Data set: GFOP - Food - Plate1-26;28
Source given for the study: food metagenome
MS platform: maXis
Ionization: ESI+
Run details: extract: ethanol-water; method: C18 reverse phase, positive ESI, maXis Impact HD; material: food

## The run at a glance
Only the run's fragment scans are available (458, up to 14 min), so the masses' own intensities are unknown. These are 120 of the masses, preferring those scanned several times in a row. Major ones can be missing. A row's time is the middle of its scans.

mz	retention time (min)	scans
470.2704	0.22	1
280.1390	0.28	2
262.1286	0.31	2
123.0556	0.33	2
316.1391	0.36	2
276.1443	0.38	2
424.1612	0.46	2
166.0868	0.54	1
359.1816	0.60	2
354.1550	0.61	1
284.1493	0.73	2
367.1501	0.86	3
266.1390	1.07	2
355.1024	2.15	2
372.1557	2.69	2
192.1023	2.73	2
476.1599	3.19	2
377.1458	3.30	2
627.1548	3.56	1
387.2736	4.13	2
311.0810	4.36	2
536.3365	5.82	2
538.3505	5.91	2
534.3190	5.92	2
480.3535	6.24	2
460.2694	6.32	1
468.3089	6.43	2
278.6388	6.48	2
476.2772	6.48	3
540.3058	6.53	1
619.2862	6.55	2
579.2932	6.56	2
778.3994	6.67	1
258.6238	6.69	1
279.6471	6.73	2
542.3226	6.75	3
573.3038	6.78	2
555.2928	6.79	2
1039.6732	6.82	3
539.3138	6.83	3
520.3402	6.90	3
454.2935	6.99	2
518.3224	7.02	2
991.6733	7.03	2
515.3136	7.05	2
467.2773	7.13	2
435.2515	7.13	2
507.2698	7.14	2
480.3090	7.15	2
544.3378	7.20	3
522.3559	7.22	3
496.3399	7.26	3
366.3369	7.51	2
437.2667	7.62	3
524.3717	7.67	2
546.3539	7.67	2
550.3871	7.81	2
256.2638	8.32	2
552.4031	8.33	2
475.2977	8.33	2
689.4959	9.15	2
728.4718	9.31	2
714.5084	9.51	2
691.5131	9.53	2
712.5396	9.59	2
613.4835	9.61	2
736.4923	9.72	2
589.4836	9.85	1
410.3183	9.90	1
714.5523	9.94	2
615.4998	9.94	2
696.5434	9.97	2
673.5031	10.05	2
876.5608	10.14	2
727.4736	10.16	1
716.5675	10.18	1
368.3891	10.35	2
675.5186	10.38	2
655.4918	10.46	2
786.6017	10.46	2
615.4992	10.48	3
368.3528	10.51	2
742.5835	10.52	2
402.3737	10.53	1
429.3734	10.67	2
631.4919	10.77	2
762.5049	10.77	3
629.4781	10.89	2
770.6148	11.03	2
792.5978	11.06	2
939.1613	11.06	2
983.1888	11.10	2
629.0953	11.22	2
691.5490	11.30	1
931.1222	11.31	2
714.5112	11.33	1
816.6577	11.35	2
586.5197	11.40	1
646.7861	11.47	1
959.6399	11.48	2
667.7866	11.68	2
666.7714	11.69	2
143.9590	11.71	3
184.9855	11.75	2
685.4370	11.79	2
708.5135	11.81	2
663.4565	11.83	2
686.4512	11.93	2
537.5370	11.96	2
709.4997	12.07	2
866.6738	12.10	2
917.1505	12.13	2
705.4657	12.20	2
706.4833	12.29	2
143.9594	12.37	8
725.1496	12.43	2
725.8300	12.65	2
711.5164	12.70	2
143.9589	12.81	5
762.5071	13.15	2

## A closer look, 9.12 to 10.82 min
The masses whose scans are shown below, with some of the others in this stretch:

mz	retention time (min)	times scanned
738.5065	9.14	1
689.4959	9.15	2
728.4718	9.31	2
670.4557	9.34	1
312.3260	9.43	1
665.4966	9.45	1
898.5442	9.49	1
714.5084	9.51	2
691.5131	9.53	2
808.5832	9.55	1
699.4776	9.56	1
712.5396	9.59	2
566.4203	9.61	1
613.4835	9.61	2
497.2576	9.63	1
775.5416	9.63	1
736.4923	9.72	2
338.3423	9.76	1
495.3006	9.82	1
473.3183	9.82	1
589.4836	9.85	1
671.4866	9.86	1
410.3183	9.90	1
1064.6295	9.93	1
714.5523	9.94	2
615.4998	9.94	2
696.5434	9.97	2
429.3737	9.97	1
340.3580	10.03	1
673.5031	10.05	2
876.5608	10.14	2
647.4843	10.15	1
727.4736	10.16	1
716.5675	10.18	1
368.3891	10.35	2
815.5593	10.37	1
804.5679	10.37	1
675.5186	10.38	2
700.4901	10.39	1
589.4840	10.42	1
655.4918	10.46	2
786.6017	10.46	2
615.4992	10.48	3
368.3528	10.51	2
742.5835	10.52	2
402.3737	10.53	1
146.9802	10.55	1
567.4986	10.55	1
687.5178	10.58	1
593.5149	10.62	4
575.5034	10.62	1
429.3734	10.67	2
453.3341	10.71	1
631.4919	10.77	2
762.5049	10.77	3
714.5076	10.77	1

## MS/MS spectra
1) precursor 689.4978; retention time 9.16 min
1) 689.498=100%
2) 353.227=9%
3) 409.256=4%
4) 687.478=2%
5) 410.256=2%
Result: Tentative composition C39H70NaO8+.
Peak formulas, by exact mass:
353.227: C27H29+
409.256: C21H38NaO6+
689.498: C39H70NaO8+ (precursor)

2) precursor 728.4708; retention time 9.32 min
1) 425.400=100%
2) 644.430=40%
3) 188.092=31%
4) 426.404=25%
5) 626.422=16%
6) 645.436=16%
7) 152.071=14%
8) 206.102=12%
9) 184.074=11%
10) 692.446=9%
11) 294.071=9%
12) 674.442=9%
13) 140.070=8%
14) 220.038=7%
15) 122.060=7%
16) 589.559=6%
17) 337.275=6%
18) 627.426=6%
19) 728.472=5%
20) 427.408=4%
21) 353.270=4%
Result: By mass alone: 152.071 C8H10NO2+, 122.060 C7H8NO+. No formula scored well. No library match.

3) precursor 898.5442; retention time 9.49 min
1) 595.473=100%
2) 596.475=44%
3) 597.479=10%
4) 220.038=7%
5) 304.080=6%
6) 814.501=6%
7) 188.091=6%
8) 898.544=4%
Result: Tentative composition C47H81NO13P+.
Peak formulas, by exact mass:
188.091: C8H14NO4+
220.038: C7H11NO5P+
304.080: C8H19NO9P+
898.544: C47H81NO13P+ (precursor)

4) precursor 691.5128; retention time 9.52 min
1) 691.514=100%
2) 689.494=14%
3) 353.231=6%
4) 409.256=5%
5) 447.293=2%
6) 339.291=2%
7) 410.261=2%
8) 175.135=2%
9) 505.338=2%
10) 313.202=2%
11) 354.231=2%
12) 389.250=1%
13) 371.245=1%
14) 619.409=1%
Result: Tentative composition C39H72NaO8+.

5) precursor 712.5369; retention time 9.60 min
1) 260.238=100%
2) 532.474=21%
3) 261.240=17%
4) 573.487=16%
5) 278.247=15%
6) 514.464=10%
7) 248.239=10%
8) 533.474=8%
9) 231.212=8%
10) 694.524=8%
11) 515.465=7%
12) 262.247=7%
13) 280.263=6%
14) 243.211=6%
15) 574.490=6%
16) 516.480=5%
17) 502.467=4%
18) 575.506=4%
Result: Tentatively the lipid HexCer 34:3;O3 (C40H73NO9, [M+H]+).
Peak formulas, by exact mass:
231.212: C17H27+
243.211: C18H27+
260.238: C18H30N+
514.464: C34H60NO2+
516.480: C34H62NO2+
532.474: C34H62NO3+
533.474: C38H61O+
573.487: C37H65O4+
575.506: C37H67O4+

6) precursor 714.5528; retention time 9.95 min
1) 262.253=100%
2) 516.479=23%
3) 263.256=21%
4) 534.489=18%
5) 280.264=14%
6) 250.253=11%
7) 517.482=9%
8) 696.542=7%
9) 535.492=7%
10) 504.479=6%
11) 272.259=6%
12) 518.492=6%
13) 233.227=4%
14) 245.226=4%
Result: Tentatively the lipid HexCer 34:2;O3 (C40H75NO9, [M+H]+).
Peak formulas, by exact mass:
233.227: C17H29+
250.253: C17H32N+
262.253: C18H32N+
272.259: C16H34NO2+
280.264: C18H34NO+
504.479: C33H62NO2+
516.479: C34H62NO2+
534.489: C34H64NO3+
696.542: C40H74NO8+

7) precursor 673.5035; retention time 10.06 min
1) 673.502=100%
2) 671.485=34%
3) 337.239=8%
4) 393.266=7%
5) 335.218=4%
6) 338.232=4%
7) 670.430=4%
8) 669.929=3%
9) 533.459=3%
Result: Tentative composition C39H70NaO7+.

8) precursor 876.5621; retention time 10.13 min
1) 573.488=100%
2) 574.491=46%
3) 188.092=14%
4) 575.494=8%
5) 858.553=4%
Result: Tentative composition C45H83NO13P+. Another ion of the same compound would help confirm this.
Peak formulas, by exact mass:
188.092: C8H14NO4+
573.488: C37H65O4+
858.553: C45H81NO12P+

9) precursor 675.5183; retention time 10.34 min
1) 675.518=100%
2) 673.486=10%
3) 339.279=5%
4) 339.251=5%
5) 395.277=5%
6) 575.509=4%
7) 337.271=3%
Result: Tentative composition C39H72NaO7+. A better scan would help confirm this.

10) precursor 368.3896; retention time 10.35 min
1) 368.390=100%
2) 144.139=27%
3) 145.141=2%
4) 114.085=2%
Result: The ion is C24H50NO+.
Peak formulas, by exact mass:
144.139: C8H18NO+
368.390: C24H50NO+ (precursor)

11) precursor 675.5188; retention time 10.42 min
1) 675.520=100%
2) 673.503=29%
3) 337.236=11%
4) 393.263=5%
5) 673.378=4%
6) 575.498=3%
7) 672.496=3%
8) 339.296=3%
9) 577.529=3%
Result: The ion is C39H72NaO7+.

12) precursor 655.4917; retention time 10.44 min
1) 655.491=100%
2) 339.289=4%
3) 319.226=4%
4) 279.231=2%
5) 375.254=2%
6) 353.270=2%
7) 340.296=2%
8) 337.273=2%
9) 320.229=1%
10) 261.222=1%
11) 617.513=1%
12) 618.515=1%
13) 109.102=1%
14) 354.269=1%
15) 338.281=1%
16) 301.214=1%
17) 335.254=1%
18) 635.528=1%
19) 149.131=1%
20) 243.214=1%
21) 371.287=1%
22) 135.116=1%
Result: Tentative composition C39H68NaO6+.
Peak formulas, by exact mass:
109.102: C8H13+
261.222: C18H29O+
301.214: C18H30NaO2+
319.226: C18H32NaO3+
337.273: C19H38NaO3+
339.289: C21H39O3+
353.270: C21H37O4+
375.254: C23H35O4+
655.491: C39H68NaO6+ (precursor)

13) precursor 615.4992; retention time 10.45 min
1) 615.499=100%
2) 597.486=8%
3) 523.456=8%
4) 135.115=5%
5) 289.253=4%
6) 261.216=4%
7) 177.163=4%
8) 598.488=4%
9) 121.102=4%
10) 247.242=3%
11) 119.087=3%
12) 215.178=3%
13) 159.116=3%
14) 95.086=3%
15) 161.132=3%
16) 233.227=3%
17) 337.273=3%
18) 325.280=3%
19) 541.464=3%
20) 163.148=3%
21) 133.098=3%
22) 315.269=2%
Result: The ion is C39H67O5+.

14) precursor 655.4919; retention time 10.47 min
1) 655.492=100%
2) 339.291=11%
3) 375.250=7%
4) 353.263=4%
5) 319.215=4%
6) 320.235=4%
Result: Tentative composition C39H68NaO6+.

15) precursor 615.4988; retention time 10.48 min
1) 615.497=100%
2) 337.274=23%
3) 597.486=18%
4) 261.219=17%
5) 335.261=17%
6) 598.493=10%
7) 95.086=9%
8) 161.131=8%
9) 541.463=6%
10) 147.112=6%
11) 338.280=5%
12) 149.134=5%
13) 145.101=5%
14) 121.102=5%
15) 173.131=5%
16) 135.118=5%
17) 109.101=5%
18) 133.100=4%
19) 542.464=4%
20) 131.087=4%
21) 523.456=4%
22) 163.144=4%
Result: The ion is C39H67O5+. A better scan would help confirm this.

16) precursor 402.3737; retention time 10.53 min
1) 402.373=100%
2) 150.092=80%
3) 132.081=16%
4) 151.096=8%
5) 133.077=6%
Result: Ion C27H48NO+, likely [M+H]+ of C27H47NO; structure open. A better scan would help confirm this.
Peak formulas, by exact mass:
132.081: C9H10N+
150.092: C9H12NO+
402.373: C27H48NO+ (precursor)
Structure candidates for C27H47NO [M+H]+, most likely first:
N-octadecyl-3-phenylpropanamide, CCCCCCCCCCCCCCCCCCNC(=O)CCc1ccccc1: 13%
CCCCCCCCCCCCCCCCCCNC(=O)c1ccc(CC)cc1 (in silico): 8%
other: 79%

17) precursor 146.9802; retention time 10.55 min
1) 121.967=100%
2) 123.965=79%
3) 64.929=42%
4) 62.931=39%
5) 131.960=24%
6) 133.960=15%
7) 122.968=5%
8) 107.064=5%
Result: Likely inorganic or metal-containing ion.

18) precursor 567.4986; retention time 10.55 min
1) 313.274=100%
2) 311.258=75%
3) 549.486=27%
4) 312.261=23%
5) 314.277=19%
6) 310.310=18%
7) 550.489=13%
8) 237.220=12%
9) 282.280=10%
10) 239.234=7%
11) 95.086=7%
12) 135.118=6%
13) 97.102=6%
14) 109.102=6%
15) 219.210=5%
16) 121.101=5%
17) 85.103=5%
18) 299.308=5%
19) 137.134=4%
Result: Candidate ion formulas, none certain: C35H67O5+, score 0.85. If right, neutral C35H66O5, [M+H]+. Under C35H67O5+: fragments: 313.274 C19H37O3+, 311.258 C19H35O3+, 219.210 C16H27+, 135.118 C10H15+, 121.101 C9H13+, 109.102 C8H13+, 97.102 C7H13+, 95.086 C7H11+. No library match.

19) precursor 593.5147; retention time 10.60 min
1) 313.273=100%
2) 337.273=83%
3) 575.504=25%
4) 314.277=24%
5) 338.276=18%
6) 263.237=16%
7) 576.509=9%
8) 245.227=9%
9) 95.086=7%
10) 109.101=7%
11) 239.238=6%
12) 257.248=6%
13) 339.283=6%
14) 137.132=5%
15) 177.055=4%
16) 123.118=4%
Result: Tentative composition C37H69O5+.
Peak formulas, by exact mass:
95.086: C7H11+
109.101: C8H13+
123.118: C9H15+
137.132: C10H17+
177.055: C10H9O3+
239.238: C16H31O+
245.227: C18H29+
257.248: C16H33O2+
263.237: C18H31O+
313.273: C19H37O3+
337.273: C21H37O3+
575.504: C37H67O4+

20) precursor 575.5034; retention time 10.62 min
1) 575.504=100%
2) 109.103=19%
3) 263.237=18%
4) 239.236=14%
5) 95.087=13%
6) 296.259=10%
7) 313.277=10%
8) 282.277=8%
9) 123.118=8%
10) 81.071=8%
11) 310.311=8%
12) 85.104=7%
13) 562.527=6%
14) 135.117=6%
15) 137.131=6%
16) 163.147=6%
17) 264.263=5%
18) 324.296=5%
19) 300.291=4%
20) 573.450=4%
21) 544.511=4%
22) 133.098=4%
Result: Tentative composition C37H67O4+. A better scan would help confirm this.

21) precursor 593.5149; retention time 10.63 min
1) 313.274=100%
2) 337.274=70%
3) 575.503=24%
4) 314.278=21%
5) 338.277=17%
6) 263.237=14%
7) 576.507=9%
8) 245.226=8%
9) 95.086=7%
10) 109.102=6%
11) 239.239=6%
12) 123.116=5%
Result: Tentative composition C37H69O5+.
Peak formulas, by exact mass:
95.086: C7H11+
109.102: C8H13+
245.226: C18H29+
313.274: C19H37O3+
337.274: C21H37O3+
575.503: C37H67O4+

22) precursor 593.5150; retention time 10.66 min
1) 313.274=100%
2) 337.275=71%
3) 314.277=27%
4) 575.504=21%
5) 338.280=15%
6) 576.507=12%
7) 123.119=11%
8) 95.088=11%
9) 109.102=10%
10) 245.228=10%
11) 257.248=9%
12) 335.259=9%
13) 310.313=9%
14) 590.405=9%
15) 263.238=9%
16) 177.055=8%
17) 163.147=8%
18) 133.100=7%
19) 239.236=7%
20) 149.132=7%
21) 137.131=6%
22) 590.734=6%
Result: Tentative composition C37H69O5+.
Peak formulas, by exact mass:
109.102: C8H13+
149.132: C11H17+
177.055: C10H9O3+
245.228: C18H29+
257.248: C16H33O2+
263.238: C18H31O+
313.274: C19H37O3+
335.259: C21H35O3+
337.275: C21H37O3+
575.504: C37H67O4+

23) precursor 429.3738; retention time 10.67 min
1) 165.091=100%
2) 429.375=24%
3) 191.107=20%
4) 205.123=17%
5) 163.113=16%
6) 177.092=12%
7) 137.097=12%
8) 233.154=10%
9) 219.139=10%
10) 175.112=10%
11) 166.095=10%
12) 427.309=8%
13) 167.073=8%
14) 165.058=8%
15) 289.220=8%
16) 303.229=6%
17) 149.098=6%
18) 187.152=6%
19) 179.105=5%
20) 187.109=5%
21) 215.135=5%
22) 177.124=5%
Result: The ion is C29H49O2+. Likely class: Prenol lipids. A better scan would help confirm this.
Peak formulas, by exact mass:
137.097: C9H13O+
165.091: C10H13O2+
175.112: C12H15O+
177.092: C11H13O2+
191.107: C12H15O2+
205.123: C13H17O2+
219.139: C14H19O2+
233.154: C15H21O2+
429.375: C29H49O2+ (precursor)

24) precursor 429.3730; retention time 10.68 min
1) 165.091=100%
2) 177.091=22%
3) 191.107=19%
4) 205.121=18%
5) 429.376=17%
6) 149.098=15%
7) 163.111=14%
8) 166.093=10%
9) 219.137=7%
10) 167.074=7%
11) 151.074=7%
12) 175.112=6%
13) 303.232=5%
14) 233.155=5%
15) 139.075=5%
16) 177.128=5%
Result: The ion is C29H49O2+. Likely class: Prenol lipids. A better scan would help confirm this.
Peak formulas, by exact mass:
139.075: C8H11O2+
163.111: C11H15O+
165.091: C10H13O2+
175.112: C12H15O+
177.091: C11H13O2+
177.128: C12H17O+
191.107: C12H15O2+
233.155: C15H21O2+
303.232: C20H31O2+
429.376: C29H49O2+ (precursor)

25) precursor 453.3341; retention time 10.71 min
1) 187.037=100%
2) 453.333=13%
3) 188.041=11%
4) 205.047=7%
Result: Tentative composition C28H46NaO3+.
Peak formulas, by exact mass:
187.037: C9H8NaO3+
453.333: C28H46NaO3+ (precursor)
Structure candidates for C28H46O3 [M+Na]+, most likely first:
Cc1c(O)cc2c(c1C=O)OC(C)(CCCC(C)CCCC(C)CCCC(C)C)CC2: 11%
Cc1cc(O)c(C=O)c2c1OC(C)(CCCC(C)CCCC(C)CCCC(C)C)CC2: 10%
CC(=O)c1c(O)ccc2c1OC(C)(CCCC(C)CCCC(C)CCCC(C)C)CC2: 6%
CC(=O)c1cc2c(cc1O)OC(C)(CCCC(C)CCCC(C)CCCC(C)C)CC2: 4%
other: 69%

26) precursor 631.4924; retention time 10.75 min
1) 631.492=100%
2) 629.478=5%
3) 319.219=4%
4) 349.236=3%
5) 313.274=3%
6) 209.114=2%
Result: Tentative composition C37H68NaO6+.

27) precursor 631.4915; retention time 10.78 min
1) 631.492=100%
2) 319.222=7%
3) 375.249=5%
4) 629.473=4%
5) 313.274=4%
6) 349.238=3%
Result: The ion is C37H68NaO6+.

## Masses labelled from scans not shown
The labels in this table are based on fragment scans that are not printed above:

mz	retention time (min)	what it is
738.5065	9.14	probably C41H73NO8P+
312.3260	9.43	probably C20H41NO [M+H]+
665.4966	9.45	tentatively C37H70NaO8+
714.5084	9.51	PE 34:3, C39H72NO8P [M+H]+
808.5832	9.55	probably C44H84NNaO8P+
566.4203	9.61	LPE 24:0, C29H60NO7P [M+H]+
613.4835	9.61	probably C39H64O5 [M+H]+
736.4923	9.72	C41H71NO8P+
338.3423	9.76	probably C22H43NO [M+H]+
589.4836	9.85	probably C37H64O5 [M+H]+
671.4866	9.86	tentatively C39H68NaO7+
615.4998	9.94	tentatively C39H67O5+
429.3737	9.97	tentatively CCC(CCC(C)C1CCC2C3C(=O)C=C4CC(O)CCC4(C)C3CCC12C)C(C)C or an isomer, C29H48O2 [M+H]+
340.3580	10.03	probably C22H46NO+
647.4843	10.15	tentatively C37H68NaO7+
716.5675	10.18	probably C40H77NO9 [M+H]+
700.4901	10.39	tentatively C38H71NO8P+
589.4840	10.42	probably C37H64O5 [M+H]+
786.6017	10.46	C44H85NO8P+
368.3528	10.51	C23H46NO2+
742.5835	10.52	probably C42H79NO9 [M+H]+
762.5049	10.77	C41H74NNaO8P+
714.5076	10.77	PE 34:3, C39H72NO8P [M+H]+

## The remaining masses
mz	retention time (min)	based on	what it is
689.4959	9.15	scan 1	tentatively C39H70NaO8+
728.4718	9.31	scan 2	unknown
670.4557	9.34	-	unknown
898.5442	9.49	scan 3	tentatively C47H81NO13P+
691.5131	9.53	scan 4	tentatively C39H72NaO8+
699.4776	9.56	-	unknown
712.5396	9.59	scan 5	tentatively HexCer 34:3;O3, C40H73NO9 [M+H]+
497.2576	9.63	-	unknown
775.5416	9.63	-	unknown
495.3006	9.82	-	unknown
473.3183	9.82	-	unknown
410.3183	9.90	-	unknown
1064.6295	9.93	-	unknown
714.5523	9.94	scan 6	tentatively HexCer 34:2;O3, C40H75NO9 [M+H]+
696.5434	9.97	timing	probably [M+H-H2O]+ of the molecule that gives 714.5523 (tentatively HexCer 34:2;O3)
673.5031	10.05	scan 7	tentatively C39H70NaO7+
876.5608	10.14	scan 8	tentatively C45H83NO13P+
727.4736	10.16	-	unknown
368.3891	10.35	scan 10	C24H50NO+
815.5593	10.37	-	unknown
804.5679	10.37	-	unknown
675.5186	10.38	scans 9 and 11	tentatively C39H72NaO7+
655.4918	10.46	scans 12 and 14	tentatively C39H68NaO6+
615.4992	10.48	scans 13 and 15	probably C39H67O5+
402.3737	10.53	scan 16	probably C27H47NO [M+H]+
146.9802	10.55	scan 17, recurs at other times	probably an inorganic or metal-containing ion (perhaps background, or a peak's tail)
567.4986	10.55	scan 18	unknown
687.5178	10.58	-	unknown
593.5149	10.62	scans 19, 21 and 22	tentatively C37H69O5+
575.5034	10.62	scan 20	tentatively C37H67O4+
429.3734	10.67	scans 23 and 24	probably C29H49O2+
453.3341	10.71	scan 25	tentatively C28H46NaO3+
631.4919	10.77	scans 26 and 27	tentatively C37H68NaO6+

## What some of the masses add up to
- At 9.94 min, 2 masses probably come from one molecule, tentatively HexCer 34:2;O3 (C40H75NO9): 714.5523 [M+H]+ and 696.5434 [M+H-H2O]+.